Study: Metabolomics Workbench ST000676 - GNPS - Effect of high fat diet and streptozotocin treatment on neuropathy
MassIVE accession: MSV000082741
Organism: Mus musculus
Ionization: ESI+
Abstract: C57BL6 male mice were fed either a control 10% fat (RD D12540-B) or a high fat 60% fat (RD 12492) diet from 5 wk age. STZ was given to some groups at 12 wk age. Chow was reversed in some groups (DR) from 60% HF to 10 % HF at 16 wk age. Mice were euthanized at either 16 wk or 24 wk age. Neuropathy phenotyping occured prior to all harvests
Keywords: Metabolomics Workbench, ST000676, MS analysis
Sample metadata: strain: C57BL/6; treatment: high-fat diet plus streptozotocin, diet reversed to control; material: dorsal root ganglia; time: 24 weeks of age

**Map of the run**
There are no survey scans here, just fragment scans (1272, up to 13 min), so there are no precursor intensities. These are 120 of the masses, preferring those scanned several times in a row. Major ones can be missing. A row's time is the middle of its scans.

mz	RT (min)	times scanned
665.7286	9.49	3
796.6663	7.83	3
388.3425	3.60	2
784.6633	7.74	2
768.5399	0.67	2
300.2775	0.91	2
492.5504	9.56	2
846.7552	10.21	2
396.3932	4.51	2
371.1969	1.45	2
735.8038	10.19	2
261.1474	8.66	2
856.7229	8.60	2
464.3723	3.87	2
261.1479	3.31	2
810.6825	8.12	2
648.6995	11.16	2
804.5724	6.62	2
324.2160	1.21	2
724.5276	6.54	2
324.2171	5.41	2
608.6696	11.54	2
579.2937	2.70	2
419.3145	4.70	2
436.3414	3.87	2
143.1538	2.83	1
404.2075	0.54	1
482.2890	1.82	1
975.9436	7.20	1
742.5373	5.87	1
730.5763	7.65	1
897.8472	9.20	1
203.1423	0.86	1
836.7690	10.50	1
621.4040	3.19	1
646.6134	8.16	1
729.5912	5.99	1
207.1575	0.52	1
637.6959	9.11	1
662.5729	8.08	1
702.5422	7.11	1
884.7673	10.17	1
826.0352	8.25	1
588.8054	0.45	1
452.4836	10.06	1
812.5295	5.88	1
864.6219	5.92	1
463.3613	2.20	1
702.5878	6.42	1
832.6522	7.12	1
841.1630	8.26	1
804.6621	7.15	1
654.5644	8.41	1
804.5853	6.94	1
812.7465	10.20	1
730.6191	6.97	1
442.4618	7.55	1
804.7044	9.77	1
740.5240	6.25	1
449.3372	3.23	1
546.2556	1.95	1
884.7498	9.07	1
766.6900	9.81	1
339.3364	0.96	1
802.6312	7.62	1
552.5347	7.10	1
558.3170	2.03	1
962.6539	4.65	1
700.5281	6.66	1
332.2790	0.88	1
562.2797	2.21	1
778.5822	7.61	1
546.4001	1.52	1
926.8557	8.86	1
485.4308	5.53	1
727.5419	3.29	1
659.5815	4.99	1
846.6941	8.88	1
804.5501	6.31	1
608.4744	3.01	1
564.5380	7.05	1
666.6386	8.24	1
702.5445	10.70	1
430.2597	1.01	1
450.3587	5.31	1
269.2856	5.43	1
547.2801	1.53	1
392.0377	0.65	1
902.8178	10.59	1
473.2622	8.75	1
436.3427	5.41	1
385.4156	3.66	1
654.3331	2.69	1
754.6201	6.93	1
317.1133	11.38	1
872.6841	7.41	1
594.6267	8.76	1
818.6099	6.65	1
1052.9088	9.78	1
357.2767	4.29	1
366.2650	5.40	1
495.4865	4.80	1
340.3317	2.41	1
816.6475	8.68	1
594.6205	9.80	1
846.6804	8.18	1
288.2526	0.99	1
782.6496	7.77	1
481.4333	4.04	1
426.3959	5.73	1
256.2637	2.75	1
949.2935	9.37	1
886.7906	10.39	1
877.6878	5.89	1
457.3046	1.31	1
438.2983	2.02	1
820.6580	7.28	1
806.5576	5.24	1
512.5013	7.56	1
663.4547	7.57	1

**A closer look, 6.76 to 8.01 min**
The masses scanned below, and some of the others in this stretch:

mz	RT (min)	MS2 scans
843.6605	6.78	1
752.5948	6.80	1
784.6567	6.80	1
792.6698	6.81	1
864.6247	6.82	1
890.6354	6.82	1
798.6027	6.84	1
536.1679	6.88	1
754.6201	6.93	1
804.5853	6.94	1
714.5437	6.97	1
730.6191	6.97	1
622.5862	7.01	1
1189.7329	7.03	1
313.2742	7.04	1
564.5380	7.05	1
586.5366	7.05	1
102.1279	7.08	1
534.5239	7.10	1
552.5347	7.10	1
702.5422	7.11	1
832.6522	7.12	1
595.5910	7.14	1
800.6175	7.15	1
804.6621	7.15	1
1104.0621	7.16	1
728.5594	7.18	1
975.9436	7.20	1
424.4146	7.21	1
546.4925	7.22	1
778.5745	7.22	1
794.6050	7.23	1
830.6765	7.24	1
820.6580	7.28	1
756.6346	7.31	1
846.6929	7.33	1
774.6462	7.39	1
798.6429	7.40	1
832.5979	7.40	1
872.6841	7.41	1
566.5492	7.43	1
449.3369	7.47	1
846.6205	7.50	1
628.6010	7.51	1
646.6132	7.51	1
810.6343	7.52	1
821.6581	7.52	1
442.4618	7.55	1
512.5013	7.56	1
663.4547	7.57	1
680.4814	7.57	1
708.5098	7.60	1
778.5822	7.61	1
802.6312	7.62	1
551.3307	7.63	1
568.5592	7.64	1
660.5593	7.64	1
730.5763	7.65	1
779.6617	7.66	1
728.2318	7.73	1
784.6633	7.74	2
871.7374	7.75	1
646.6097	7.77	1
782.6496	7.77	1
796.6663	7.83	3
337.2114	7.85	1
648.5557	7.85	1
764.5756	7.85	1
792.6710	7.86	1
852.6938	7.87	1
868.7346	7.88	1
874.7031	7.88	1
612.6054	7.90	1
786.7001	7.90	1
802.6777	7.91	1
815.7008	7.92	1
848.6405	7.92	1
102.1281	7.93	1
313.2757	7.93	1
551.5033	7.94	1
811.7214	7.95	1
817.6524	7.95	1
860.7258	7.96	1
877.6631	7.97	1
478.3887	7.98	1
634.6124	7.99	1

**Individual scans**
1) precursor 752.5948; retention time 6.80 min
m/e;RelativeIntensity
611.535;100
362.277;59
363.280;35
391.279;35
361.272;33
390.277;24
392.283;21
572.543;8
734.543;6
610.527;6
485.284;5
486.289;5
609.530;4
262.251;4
A weak lead: HexCer 36:0;O2, C42H83NO8, [M+Na]+. A better scan would help confirm this.
Annotated peaks:
- 391.279 C22H40NaO4+

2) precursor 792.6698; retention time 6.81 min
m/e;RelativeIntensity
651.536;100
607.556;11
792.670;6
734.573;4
Tentative composition C48H90NO7+. Much of the strong signal is not assigned to this ion.

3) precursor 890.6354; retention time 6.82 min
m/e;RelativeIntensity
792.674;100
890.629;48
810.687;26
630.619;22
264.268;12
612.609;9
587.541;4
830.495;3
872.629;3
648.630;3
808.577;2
A weak lead: SHexCer 42:2;O2, C48H91NO11S, [M+H]+.
Annotated peaks:
- 264.268 C18H34N+
- 630.619 C42H80NO2+
- 792.674 C48H90NO7+ (H2O4S lost)
- 890.629 precursor

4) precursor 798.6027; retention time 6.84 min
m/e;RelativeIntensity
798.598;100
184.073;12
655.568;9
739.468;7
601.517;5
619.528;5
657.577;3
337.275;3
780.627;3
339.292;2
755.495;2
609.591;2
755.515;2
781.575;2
Tentative composition C45H85NO8P+. Likely class: Glycerophospholipids.
Annotated peaks:
- 184.073 C5H15NO4P+
- 337.275 C21H37O3+
- 339.292 C24H37N+•
- 601.517 C39H69O4+ (C6H16NO4P lost)
- 619.528 C39H71O5+ (C6H14NO3P lost)
- 655.568 C43H75O4+
- 657.577 C43H77O4+ (C2H8NO4P lost)
- 781.575 C45H82O8P+ (NH3 lost)
- 798.598 precursor

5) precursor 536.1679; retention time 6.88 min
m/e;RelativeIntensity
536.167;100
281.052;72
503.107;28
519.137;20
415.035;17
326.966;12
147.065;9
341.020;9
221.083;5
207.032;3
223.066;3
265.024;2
Likely siloxane background ion.

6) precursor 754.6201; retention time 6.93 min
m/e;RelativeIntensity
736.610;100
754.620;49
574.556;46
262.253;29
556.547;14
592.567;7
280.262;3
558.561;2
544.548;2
A weak lead: HexCer 38:2;O2, C44H83NO8, [M+H]+.
Annotated peaks:
- 262.253 C18H32N+
- 556.547 C38H70NO+ (C6H14O7 lost)
- 574.556 C38H72NO2+ (C6H12O6 lost)
- 592.567 C38H74NO3+ (C6H10O5 lost)
- 736.610 C44H82NO7+ (H2O lost)
- 754.620 precursor

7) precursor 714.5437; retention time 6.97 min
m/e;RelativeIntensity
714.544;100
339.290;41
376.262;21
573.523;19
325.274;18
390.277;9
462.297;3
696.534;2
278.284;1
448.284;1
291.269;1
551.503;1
Tentative composition C40H77NO7P+.
Annotated peaks:
- 325.274 C20H37O3+
- 339.290 C21H39O3+
- 462.297 C23H45NO6P+
- 573.523 C38H69O3+ (C2H8NO4P lost)
- 696.534 C40H75NO6P+ (H2O lost)
- 714.544 precursor

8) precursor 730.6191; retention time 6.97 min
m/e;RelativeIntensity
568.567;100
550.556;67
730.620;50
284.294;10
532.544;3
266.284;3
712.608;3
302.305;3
Probably HexCer 36:0;O2, C42H83NO8, as [M+H]+.
Annotated peaks:
- 284.294 C18H38NO+
- 550.556 C36H72NO2+ (C6H12O6 lost)
- 568.567 C36H74NO3+ (C6H10O5 lost)
- 730.620 precursor

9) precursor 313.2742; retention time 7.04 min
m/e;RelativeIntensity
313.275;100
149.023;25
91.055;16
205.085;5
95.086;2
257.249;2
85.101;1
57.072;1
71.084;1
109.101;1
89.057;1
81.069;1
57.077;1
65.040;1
Composition C19H37O3+; not identified further. Possibly formed in the source.

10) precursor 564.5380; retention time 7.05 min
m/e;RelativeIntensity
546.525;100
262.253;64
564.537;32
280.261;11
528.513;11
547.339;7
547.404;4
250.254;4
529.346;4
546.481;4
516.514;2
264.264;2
A weak lead: Cer 36:2;O2, C36H69NO3, [M+H]+.
Annotated peaks:
- 250.254 C17H32N+
- 262.253 C18H32N+
- 528.513 C36H66NO+ (2 H2O lost)
- 546.525 C36H68NO2+ (H2O lost)
- 564.537 precursor

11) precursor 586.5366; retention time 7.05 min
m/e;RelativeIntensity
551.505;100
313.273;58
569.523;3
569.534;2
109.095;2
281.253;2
Ranked ion formulas (unconfirmed): C35H72NO5+ 0.35. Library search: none.

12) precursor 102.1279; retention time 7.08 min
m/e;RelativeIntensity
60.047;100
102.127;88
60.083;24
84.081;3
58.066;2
Tentative composition C6H16N+.

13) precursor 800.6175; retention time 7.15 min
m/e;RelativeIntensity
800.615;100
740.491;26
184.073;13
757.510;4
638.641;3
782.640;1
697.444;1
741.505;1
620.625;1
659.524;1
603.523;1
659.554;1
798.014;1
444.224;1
Composition C45H87NO8P+; not identified further.

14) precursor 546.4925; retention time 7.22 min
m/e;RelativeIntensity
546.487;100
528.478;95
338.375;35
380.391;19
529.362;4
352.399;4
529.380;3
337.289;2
Mass differences fit H2O to 528.478. Ranked ion formulas (unconfirmed): C32H68NO3S+ 0.14. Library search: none.

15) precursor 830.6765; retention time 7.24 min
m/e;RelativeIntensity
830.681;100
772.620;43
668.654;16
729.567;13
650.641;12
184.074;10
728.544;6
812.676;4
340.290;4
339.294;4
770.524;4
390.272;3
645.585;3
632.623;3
A weak lead: SM 42:2;O3, C47H93N2O7P, [M+H]+. The selected precursor is its M+1 isotope peak.

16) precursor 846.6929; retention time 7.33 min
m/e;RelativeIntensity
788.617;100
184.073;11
A weak lead: PC 40:0, C48H96NO8P, [M+H]+.
Annotated peaks:
- 184.073 C5H15NO4P+
- 788.617 C44H87NO8P+ (C4H10 lost)

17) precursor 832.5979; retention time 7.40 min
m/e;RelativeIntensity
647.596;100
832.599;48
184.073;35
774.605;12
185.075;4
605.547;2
Tentative composition C47H88KNO6P+. Another ion of the same compound would help confirm this.

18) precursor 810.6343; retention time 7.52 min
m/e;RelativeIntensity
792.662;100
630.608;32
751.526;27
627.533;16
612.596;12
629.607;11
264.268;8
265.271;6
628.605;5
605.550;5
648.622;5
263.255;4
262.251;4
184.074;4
Tentative composition C45H90NNaO7P+. Another ion of the same compound would help confirm this.

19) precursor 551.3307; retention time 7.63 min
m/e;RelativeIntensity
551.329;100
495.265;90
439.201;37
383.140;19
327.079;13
Likely formula C34H47O4P ([M+H]+, ion C34H48O4P+).
Candidates for C34H47O4P [M+H]+, with the chance of each:
- bis(2,4-ditert-butylphenyl) phenyl phosphate, CC(C)(C)c1ccc(OP(=O)(Oc2ccccc2)Oc2ccc(C(C)(C)C)cc2C(C)(C)C)c(C(C)(C)C)c1: 0.28
- CC(C)(C)c1ccc(OP(=O)(Oc2ccc(C(C)(C)C)cc2)Oc2ccc(C(C)(C)C)cc2C(C)(C)C)cc1 (in silico): 0.03
- not listed: 0.69
Annotated peaks:
- 327.079 C18H16O4P+
- 383.140 C22H24O4P+ (C12H24 lost)
- 439.201 C26H32O4P+ (C8H16 lost)
- 495.265 C30H40O4P+ (C4H8 lost)
- 551.329 precursor

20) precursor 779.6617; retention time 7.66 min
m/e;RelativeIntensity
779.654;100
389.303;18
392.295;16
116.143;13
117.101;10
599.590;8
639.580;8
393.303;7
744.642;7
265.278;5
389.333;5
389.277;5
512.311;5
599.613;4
A weak lead: HexCer 41:2;O2, C47H89NO8, [M+H-H2O]+. The selected precursor is its M+1 isotope peak.

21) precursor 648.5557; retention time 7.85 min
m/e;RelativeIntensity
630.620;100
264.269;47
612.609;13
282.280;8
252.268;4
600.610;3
Tentative composition C40H74NO5+. Much of the strong signal is not assigned to this ion.

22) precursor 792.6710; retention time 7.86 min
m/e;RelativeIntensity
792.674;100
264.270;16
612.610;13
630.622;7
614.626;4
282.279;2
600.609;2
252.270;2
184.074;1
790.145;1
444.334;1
A weak lead: HexCer 42:2;O2, C48H91NO8, [M+H-H2O]+.
Annotated peaks:
- 252.270 C17H34N+
- 264.270 C18H34N+
- 282.279 C18H36NO+
- 444.334 C24H46NO6+
- 600.609 C41H78NO+ (C7H12O6 lost)
- 612.610 C42H78NO+ (C6H12O6 lost)
- 614.626 C42H80NO+ (C6H10O6 lost)
- 630.622 C42H80NO2+ (C6H10O5 lost)
- 792.674 precursor

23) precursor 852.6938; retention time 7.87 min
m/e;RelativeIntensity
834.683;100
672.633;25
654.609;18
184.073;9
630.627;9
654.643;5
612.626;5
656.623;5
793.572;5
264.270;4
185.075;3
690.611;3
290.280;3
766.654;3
Likely formula C50H93NO9 ([M+H]+, ion C50H94NO9+). Likely class: Sphingolipids. A better scan would help confirm this.
Annotated peaks:
- 264.270 C18H34N+
- 612.626 C39H82NO3+
- 654.609 C48H78+•
- 654.643 C41H84NO4+ (C9H10O5 lost)
- 834.683 C50H92NO8+ (H2O lost)

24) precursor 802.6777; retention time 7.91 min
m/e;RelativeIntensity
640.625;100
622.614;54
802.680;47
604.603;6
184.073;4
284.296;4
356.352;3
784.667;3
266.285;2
Probably HexCer 40:0;O3, C46H91NO9, as [M+H]+.
Annotated peaks:
- 604.603 C40H78NO2+ (C6H14O7 lost)
- 622.614 C40H80NO3+ (C6H12O6 lost)
- 640.625 C40H82NO4+ (C6H10O5 lost)
- 802.680 precursor

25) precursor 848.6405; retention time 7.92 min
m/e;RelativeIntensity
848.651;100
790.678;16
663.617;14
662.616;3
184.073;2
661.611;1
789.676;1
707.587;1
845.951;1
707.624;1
Tentative composition C48H90NNaO7P+. The selected precursor is its M+2 isotope peak.

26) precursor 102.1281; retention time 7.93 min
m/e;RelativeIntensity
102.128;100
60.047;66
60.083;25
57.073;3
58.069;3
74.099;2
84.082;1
Tentative composition C6H16N+.

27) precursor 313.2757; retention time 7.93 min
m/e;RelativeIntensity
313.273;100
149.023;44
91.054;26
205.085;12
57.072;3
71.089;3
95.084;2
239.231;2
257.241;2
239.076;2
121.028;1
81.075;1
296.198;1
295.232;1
Tentative composition C19H37O3+. A better scan would help confirm this.

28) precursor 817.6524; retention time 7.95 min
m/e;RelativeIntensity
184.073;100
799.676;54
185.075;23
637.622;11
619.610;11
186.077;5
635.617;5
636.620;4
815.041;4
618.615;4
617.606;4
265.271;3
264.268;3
Probably PC 38:1, C46H90NO8P, as [M+H]+. The selected precursor is its M+1 isotope peak.

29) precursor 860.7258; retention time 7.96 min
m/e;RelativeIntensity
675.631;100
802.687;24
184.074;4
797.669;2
Tentative composition C49H100N2O7P+. The selected precursor is its M+1 isotope peak.

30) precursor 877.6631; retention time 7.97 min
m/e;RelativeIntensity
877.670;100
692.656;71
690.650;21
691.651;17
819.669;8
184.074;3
Tentative composition C47H94N2O10P+. Another ion of the same compound would help confirm this.
Annotated peaks:
- 690.650 C41H89NO4P+ (C6H5NO6 lost)
- 692.656 C44H86NO4+ (C3H8NO6P lost)
- 877.670 precursor

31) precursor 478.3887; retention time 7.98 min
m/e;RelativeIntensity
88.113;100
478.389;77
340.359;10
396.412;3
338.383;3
Tentative composition C29H52NO4+.
Annotated peaks:
- 88.113 C5H14N+
- 340.359 C22H46NO+ (C7H6O3 lost)
- 478.389 precursor

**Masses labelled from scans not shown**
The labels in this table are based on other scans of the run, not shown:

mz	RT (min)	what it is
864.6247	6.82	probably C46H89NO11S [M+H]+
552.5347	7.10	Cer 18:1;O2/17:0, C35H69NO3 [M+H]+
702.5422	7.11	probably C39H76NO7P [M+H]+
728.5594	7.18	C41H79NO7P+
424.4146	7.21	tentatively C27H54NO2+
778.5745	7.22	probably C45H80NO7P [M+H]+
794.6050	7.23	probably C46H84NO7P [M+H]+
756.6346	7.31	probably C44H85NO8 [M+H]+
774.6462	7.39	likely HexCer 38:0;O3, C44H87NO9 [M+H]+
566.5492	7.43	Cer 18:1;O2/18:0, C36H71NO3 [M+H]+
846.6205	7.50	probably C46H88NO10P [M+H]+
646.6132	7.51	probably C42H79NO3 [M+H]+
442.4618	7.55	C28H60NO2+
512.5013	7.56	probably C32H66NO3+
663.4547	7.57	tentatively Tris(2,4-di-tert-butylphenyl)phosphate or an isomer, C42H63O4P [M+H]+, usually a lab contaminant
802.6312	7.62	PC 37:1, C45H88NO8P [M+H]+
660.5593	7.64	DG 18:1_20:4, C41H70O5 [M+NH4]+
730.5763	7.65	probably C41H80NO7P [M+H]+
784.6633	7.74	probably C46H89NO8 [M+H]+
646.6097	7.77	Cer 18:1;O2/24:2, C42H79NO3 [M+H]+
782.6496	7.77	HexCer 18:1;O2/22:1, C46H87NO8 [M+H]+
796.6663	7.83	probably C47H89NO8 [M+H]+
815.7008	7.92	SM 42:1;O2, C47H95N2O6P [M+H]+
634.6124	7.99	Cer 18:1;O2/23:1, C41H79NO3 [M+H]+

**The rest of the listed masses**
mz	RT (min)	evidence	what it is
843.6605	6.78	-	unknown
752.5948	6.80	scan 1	tentatively HexCer 36:0;O2, C42H83NO8 [M+Na]+
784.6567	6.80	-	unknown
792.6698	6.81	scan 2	tentatively C48H90NO7+ (the spectrum may be mixed)
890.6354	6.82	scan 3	tentatively SHexCer 42:2;O2, C48H91NO11S [M+H]+
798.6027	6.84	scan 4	tentatively C45H85NO8P+
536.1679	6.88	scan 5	probably a siloxane background ion
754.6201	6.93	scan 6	tentatively HexCer 38:2;O2, C44H83NO8 [M+H]+
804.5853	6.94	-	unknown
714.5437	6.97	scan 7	tentatively C40H77NO7P+
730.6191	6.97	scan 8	likely HexCer 36:0;O2, C42H83NO8 [M+H]+
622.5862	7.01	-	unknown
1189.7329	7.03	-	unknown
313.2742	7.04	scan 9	probably C19H37O3+
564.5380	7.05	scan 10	tentatively Cer 36:2;O2, C36H69NO3 [M+H]+
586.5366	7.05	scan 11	unknown
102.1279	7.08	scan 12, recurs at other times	tentatively C6H16N+ (perhaps background, or a peak's tail)
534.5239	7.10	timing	probably [M+H-H2O]+ of the molecule that gives 552.5347 (Cer 18:1;O2/17:0)
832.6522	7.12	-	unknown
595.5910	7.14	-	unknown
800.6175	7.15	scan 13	probably C45H87NO8P+
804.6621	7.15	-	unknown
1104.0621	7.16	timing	probably [2M+H]+ of the molecule that gives 552.5347 (Cer 18:1;O2/17:0)
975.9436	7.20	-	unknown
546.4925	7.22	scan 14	unknown
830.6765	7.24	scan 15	perhaps an isotope peak of C47H94N2O7P+
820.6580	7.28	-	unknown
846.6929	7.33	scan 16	tentatively PC 40:0, C48H96NO8P [M+H]+
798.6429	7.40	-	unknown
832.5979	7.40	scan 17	tentatively C47H88KNO6P+
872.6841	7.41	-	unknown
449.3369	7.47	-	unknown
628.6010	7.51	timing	probably [M+H-H2O]+ of the molecule that gives 646.6132 (C42H79NO3)
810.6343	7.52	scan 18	tentatively C45H90NNaO7P+
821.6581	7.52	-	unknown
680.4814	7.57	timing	probably [M+NH4]+ of the molecule that gives 663.4547 (tentatively Tris(2,4-di-tert-butylphenyl)phosphate or an isomer), usually a lab contaminant
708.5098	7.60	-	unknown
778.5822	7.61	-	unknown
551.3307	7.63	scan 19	probably C34H47O4P [M+H]+
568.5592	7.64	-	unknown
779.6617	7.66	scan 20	perhaps an isotope peak of C47H88NO7+
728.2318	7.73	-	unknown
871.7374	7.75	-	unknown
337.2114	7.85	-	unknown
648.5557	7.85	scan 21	tentatively C40H74NO5+ (the spectrum may be mixed)
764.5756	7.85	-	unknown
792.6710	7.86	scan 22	tentatively HexCer 42:2;O2, C48H91NO8 [M+H-H2O]+
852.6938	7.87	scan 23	probably C50H93NO9 [M+H]+
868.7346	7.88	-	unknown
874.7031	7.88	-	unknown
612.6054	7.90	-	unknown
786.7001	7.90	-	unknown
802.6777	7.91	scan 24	likely HexCer 40:0;O3, C46H91NO9 [M+H]+
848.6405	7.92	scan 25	perhaps an isotope peak of C48H90NNaO7P+
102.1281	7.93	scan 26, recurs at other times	tentatively C6H16N+ (perhaps background, or a peak's tail)
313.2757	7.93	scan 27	tentatively C19H37O3+
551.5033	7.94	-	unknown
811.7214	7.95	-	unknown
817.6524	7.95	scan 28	perhaps an isotope peak of C46H91NO8P+
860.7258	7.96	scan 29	perhaps an isotope peak of C49H100N2O7P+
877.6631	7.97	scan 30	tentatively C47H94N2O10P+
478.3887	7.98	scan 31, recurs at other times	tentatively C29H52NO4+ (perhaps background, or a peak's tail)

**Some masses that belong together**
- At 7.10 min, 3 masses probably come from one molecule, Cer 18:1;O2/17:0 (C35H69NO3): 552.5347 [M+H]+, 534.5239 [M+H-H2O]+ and 1104.0621 [2M+H]+.
- At 7.51 min, 2 masses probably come from one molecule, C42H79NO3: 646.6132 [M+H]+ and 628.6010 [M+H-H2O]+.
- At 7.57 min, 2 masses probably come from one molecule, tentatively Tris(2,4-di-tert-butylphenyl)phosphate or an isomer (C42H63O4P), usually a lab contaminant: 663.4547 [M+H]+ and 680.4814 [M+NH4]+.